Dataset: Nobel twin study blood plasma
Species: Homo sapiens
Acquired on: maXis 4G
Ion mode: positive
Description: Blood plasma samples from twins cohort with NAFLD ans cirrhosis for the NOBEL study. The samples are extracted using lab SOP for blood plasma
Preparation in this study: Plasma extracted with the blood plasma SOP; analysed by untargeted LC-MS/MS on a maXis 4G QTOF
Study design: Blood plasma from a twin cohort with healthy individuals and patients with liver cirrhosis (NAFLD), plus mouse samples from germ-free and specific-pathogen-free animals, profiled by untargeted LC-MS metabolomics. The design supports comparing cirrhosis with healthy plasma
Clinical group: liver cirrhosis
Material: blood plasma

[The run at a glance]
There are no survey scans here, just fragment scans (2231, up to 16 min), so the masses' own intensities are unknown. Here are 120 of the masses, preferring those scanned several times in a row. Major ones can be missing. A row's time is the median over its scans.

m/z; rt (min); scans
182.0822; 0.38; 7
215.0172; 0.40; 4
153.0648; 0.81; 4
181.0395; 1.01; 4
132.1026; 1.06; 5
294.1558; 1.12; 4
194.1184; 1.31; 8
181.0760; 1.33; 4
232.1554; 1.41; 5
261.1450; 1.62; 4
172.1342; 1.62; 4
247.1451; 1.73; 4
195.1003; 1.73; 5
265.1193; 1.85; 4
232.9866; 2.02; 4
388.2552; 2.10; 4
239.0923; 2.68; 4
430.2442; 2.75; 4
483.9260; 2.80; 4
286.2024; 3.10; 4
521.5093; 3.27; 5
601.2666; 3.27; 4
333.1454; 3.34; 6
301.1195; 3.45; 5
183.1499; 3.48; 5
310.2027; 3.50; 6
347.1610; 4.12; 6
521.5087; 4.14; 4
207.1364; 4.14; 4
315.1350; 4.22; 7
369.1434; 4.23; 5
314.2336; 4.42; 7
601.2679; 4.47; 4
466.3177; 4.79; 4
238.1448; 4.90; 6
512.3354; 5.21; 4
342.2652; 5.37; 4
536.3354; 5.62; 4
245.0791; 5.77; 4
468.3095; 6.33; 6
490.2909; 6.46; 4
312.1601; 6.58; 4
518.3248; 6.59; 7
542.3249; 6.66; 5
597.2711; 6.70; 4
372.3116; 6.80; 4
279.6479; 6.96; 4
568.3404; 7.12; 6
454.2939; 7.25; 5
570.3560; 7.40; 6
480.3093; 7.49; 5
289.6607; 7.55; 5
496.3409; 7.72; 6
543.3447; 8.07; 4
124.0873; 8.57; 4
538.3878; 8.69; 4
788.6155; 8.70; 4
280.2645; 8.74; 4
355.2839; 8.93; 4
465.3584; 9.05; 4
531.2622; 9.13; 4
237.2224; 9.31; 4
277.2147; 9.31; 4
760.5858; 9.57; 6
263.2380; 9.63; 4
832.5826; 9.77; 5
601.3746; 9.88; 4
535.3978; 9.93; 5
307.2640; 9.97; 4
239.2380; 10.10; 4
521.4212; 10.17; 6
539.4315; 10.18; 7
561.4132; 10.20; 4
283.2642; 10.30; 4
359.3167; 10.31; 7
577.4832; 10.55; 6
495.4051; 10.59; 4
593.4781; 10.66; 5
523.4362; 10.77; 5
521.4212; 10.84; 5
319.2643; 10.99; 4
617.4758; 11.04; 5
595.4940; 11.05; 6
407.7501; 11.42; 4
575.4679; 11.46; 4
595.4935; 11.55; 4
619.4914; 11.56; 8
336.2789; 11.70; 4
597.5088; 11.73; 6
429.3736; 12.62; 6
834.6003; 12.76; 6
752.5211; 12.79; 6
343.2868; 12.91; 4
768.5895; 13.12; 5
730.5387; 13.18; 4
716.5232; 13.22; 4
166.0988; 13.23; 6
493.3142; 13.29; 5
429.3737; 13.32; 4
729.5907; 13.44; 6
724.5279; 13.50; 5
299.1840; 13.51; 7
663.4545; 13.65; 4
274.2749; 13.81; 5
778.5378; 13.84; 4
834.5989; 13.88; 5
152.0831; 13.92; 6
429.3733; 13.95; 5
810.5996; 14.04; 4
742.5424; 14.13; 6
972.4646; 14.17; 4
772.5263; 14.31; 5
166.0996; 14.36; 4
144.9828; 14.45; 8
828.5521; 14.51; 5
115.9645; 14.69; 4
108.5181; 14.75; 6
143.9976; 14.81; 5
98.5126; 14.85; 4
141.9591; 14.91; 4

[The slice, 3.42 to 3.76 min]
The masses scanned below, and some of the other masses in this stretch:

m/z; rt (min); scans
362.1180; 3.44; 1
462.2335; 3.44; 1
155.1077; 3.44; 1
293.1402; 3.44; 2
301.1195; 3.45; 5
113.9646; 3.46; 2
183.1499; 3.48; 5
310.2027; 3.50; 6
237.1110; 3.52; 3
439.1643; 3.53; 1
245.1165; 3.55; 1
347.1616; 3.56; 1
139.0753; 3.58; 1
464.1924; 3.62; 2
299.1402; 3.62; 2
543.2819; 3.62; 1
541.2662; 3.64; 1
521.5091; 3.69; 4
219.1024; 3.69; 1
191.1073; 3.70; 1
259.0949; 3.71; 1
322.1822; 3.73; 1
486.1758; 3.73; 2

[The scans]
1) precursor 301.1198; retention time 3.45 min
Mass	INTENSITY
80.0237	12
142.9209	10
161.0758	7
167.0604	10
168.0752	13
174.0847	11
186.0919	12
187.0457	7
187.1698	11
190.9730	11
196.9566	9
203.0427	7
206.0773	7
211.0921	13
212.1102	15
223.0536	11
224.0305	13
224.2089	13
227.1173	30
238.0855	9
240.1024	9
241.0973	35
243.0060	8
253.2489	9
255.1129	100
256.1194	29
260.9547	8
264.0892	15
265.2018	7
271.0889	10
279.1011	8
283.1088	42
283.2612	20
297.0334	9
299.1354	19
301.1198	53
Likely formula C16H16N2O4 ([M+H]+, ion C16H17N2O4+).
Fragment ions:
- m/z 301.1198 precursor
- m/z 283.1088 C16H15N2O3+ (loss of H2O)
- m/z 264.0892 C16H12N2O2+•
- m/z 255.1129 C15H15N2O2+ (loss of CH2O2)
- m/z 241.0973 C14H13N2O2+ (loss of C2H4O2)
- m/z 240.1024 C15H14NO2+ (loss of CH3NO2)
- m/z 227.1173 C14H15N2O+ (loss of C2H2O3)
- m/z 186.0919 C12H12NO+
- m/z 167.0604 C11H7N2+

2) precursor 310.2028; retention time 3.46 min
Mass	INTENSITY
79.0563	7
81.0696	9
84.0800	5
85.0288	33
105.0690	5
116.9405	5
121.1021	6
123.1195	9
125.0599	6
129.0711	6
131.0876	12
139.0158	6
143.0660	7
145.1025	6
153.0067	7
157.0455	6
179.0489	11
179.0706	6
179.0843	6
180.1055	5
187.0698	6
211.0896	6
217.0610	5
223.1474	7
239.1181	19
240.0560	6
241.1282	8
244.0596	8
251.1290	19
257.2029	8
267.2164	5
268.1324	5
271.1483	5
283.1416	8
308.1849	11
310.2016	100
Tentative composition C17H28NO4+.

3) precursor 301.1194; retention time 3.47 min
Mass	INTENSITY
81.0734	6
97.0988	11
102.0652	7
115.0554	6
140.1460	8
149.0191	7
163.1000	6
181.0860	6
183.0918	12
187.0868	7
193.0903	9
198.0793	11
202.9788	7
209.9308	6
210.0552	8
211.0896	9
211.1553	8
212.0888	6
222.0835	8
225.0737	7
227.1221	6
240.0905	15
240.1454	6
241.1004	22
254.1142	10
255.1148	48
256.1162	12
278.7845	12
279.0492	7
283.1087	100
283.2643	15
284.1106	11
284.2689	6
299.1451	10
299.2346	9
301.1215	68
Likely formula C16H16N2O4 ([M+H]+, ion C16H17N2O4+).
Fragment ions:
- m/z 301.1215 precursor
- m/z 283.1087 C16H15N2O3+ (loss of H2O)
- m/z 255.1148 C15H15N2O2+ (loss of CH2O2)
- m/z 240.0905 C14H12N2O2+•
- m/z 210.0552 C13H8NO2+ (loss of C3H9NO2)
- m/z 198.0793 C12H10N2O+•
- m/z 187.0868 C11H11N2O+
- m/z 183.0918 C12H11N2+
- m/z 181.0860 C10H13O3+
- m/z 115.0554 C9H7+

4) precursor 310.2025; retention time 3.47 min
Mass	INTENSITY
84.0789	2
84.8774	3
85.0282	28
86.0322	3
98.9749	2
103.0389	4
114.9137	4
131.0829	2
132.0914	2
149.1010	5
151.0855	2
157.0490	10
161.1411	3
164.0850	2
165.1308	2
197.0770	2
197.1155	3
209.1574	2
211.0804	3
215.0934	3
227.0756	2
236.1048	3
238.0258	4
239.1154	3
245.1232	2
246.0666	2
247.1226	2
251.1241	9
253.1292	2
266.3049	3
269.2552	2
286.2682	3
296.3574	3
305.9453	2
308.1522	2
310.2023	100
Tentative composition C17H28NO4+.

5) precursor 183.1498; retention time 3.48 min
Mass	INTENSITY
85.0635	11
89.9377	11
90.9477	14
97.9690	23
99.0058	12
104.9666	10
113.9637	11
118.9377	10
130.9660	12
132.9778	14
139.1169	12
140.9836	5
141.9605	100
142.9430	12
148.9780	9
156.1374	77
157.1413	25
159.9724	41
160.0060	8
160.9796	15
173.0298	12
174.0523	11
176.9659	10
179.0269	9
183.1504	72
Ion formula C10H19N2O+; adduct and structure open. This scan alone may not settle the call. Much of the strong signal is not assigned to this ion.

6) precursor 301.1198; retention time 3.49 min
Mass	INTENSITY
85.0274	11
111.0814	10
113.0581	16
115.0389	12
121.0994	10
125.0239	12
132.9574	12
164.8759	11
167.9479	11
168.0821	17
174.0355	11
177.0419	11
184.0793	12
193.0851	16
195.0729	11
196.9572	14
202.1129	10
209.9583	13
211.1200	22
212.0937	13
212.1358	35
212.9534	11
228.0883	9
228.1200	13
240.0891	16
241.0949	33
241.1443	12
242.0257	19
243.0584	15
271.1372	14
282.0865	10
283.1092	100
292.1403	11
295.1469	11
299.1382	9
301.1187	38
Tentative composition C16H17N2O4+.

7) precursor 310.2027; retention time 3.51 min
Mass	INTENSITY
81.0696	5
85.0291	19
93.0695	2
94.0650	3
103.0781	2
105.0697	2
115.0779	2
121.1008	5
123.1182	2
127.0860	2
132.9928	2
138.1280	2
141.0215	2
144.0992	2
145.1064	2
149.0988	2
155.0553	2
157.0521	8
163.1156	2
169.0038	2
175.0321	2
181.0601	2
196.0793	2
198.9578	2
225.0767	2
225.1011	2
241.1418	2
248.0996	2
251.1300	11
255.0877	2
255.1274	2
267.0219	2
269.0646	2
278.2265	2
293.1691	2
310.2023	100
Ion formula C17H28NO4+; adduct and structure open. Class: Fatty Acyls.
Fragment ions:
- m/z 310.2023 precursor
- m/z 251.1300 C14H19O4+ (loss of C3H9N)
- m/z 157.0521 C10H7NO+•
- m/z 138.1280 C9H16N+
- m/z 123.1182 C9H15+
- m/z 121.1008 C9H13+
- m/z 105.0697 C8H9+
- m/z 94.0650 C6H8N+
- m/z 93.0695 C7H9+
- m/z 85.0291 C4H5O2+
- m/z 81.0696 C6H9+

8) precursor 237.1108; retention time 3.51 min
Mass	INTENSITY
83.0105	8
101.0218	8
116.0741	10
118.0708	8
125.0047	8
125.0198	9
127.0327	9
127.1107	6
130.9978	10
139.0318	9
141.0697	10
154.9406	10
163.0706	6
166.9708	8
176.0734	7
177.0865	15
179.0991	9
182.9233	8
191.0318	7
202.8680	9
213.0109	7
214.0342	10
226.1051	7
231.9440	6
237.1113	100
Tentative composition C11H18NaO4+. This scan alone may not settle the call.

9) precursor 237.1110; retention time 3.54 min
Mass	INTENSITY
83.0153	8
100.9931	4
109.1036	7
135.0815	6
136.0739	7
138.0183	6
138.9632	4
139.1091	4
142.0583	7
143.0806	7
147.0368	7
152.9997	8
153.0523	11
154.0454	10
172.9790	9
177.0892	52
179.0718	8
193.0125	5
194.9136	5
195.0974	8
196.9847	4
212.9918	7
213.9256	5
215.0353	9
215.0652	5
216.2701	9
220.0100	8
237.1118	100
Tentative composition C11H18NaO4+. This scan alone may not settle the call.

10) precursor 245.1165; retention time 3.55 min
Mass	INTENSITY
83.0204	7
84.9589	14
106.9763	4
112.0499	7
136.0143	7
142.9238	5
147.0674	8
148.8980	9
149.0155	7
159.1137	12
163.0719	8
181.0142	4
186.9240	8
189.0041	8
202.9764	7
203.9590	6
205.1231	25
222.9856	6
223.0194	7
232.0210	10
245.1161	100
Tentative composition C13H18NaO3+. This ion alone may not settle the call.

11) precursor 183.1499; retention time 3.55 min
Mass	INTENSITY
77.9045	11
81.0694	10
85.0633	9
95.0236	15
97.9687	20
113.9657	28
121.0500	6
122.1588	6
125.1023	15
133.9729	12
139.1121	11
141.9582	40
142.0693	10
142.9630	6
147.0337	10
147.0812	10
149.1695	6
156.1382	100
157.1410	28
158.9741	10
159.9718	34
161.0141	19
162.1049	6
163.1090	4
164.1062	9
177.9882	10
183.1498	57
Tentative composition C10H19N2O+. Much of the strong signal is not assigned to this ion.

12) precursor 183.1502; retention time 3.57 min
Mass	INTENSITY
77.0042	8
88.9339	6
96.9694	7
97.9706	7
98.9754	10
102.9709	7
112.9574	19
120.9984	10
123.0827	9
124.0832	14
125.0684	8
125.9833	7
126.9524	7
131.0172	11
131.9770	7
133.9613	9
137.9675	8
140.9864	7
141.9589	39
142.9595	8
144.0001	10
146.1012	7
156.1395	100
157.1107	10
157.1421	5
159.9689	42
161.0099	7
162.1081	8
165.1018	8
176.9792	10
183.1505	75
Ion formula C10H19N2O+; adduct and structure open. This scan alone may not settle the call. Much of the strong signal is not assigned to this ion.

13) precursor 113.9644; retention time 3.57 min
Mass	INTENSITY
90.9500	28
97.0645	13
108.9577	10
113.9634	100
Likely iron adduct ion: FeC2H4NO+. This scan alone may not settle the call.

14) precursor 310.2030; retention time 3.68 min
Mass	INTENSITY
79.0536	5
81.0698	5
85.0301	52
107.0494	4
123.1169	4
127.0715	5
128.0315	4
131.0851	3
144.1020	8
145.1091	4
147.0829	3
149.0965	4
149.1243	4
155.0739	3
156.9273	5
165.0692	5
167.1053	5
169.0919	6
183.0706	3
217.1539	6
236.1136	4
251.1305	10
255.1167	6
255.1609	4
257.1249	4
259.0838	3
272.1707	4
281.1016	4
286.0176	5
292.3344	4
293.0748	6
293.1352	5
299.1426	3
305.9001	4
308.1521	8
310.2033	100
acylcarnitine; CAR 10:3; C17H27NO4; [M+H]+.
Fragment ions:
- m/z 310.2033 precursor
- m/z 255.1609 C14H23O4+ (loss of C3H5N)
- m/z 251.1305 C14H19O4+ (loss of C3H9N)
- m/z 149.0965 C10H13O+
- m/z 144.1020 C7H14NO2+
- m/z 131.0851 C10H11+
- m/z 123.1169 C9H15+
- m/z 107.0494 C7H7O+
- m/z 81.0698 C6H9+
- m/z 79.0536 C6H7+

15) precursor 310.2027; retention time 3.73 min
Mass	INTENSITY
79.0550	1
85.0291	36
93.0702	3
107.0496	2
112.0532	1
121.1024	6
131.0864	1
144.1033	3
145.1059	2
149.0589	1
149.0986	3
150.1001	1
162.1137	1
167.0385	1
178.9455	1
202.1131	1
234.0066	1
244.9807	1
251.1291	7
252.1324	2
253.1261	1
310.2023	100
[M+H]+ of CAR 10:3, C17H27NO4 (rule-based lipid annotation).
Fragment ions:
- m/z 310.2023 precursor
- m/z 251.1291 C14H19O4+ (loss of C3H9N)
- m/z 144.1033 C7H14NO2+
- m/z 121.1024 C9H13+
- m/z 107.0496 C7H7O+
- m/z 93.0702 C7H9+
- m/z 85.0291 C4H5O2+

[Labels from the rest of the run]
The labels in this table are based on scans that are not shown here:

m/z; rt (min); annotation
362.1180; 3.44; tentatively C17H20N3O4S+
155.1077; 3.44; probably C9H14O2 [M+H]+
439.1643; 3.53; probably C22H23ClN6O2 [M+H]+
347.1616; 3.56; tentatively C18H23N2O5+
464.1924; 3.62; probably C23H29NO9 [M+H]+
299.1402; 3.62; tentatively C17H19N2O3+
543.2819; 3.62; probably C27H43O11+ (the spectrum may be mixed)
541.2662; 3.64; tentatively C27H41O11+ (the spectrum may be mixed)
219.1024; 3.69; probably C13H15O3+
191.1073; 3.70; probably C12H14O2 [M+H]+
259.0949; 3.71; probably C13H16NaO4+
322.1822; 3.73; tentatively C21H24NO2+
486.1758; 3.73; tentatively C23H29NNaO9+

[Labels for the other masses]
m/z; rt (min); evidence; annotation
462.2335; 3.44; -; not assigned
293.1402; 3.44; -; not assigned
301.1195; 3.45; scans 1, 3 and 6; probably C16H16N2O4 [M+H]+
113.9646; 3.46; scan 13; probably an iron adduct ion
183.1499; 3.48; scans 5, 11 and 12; probably C10H19N2O+ (the spectrum may be mixed)
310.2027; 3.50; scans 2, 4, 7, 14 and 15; CAR 10:3, C17H27NO4 [M+H]+
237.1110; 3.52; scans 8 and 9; tentatively C11H18NaO4+
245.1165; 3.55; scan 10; tentatively C13H18NaO3+
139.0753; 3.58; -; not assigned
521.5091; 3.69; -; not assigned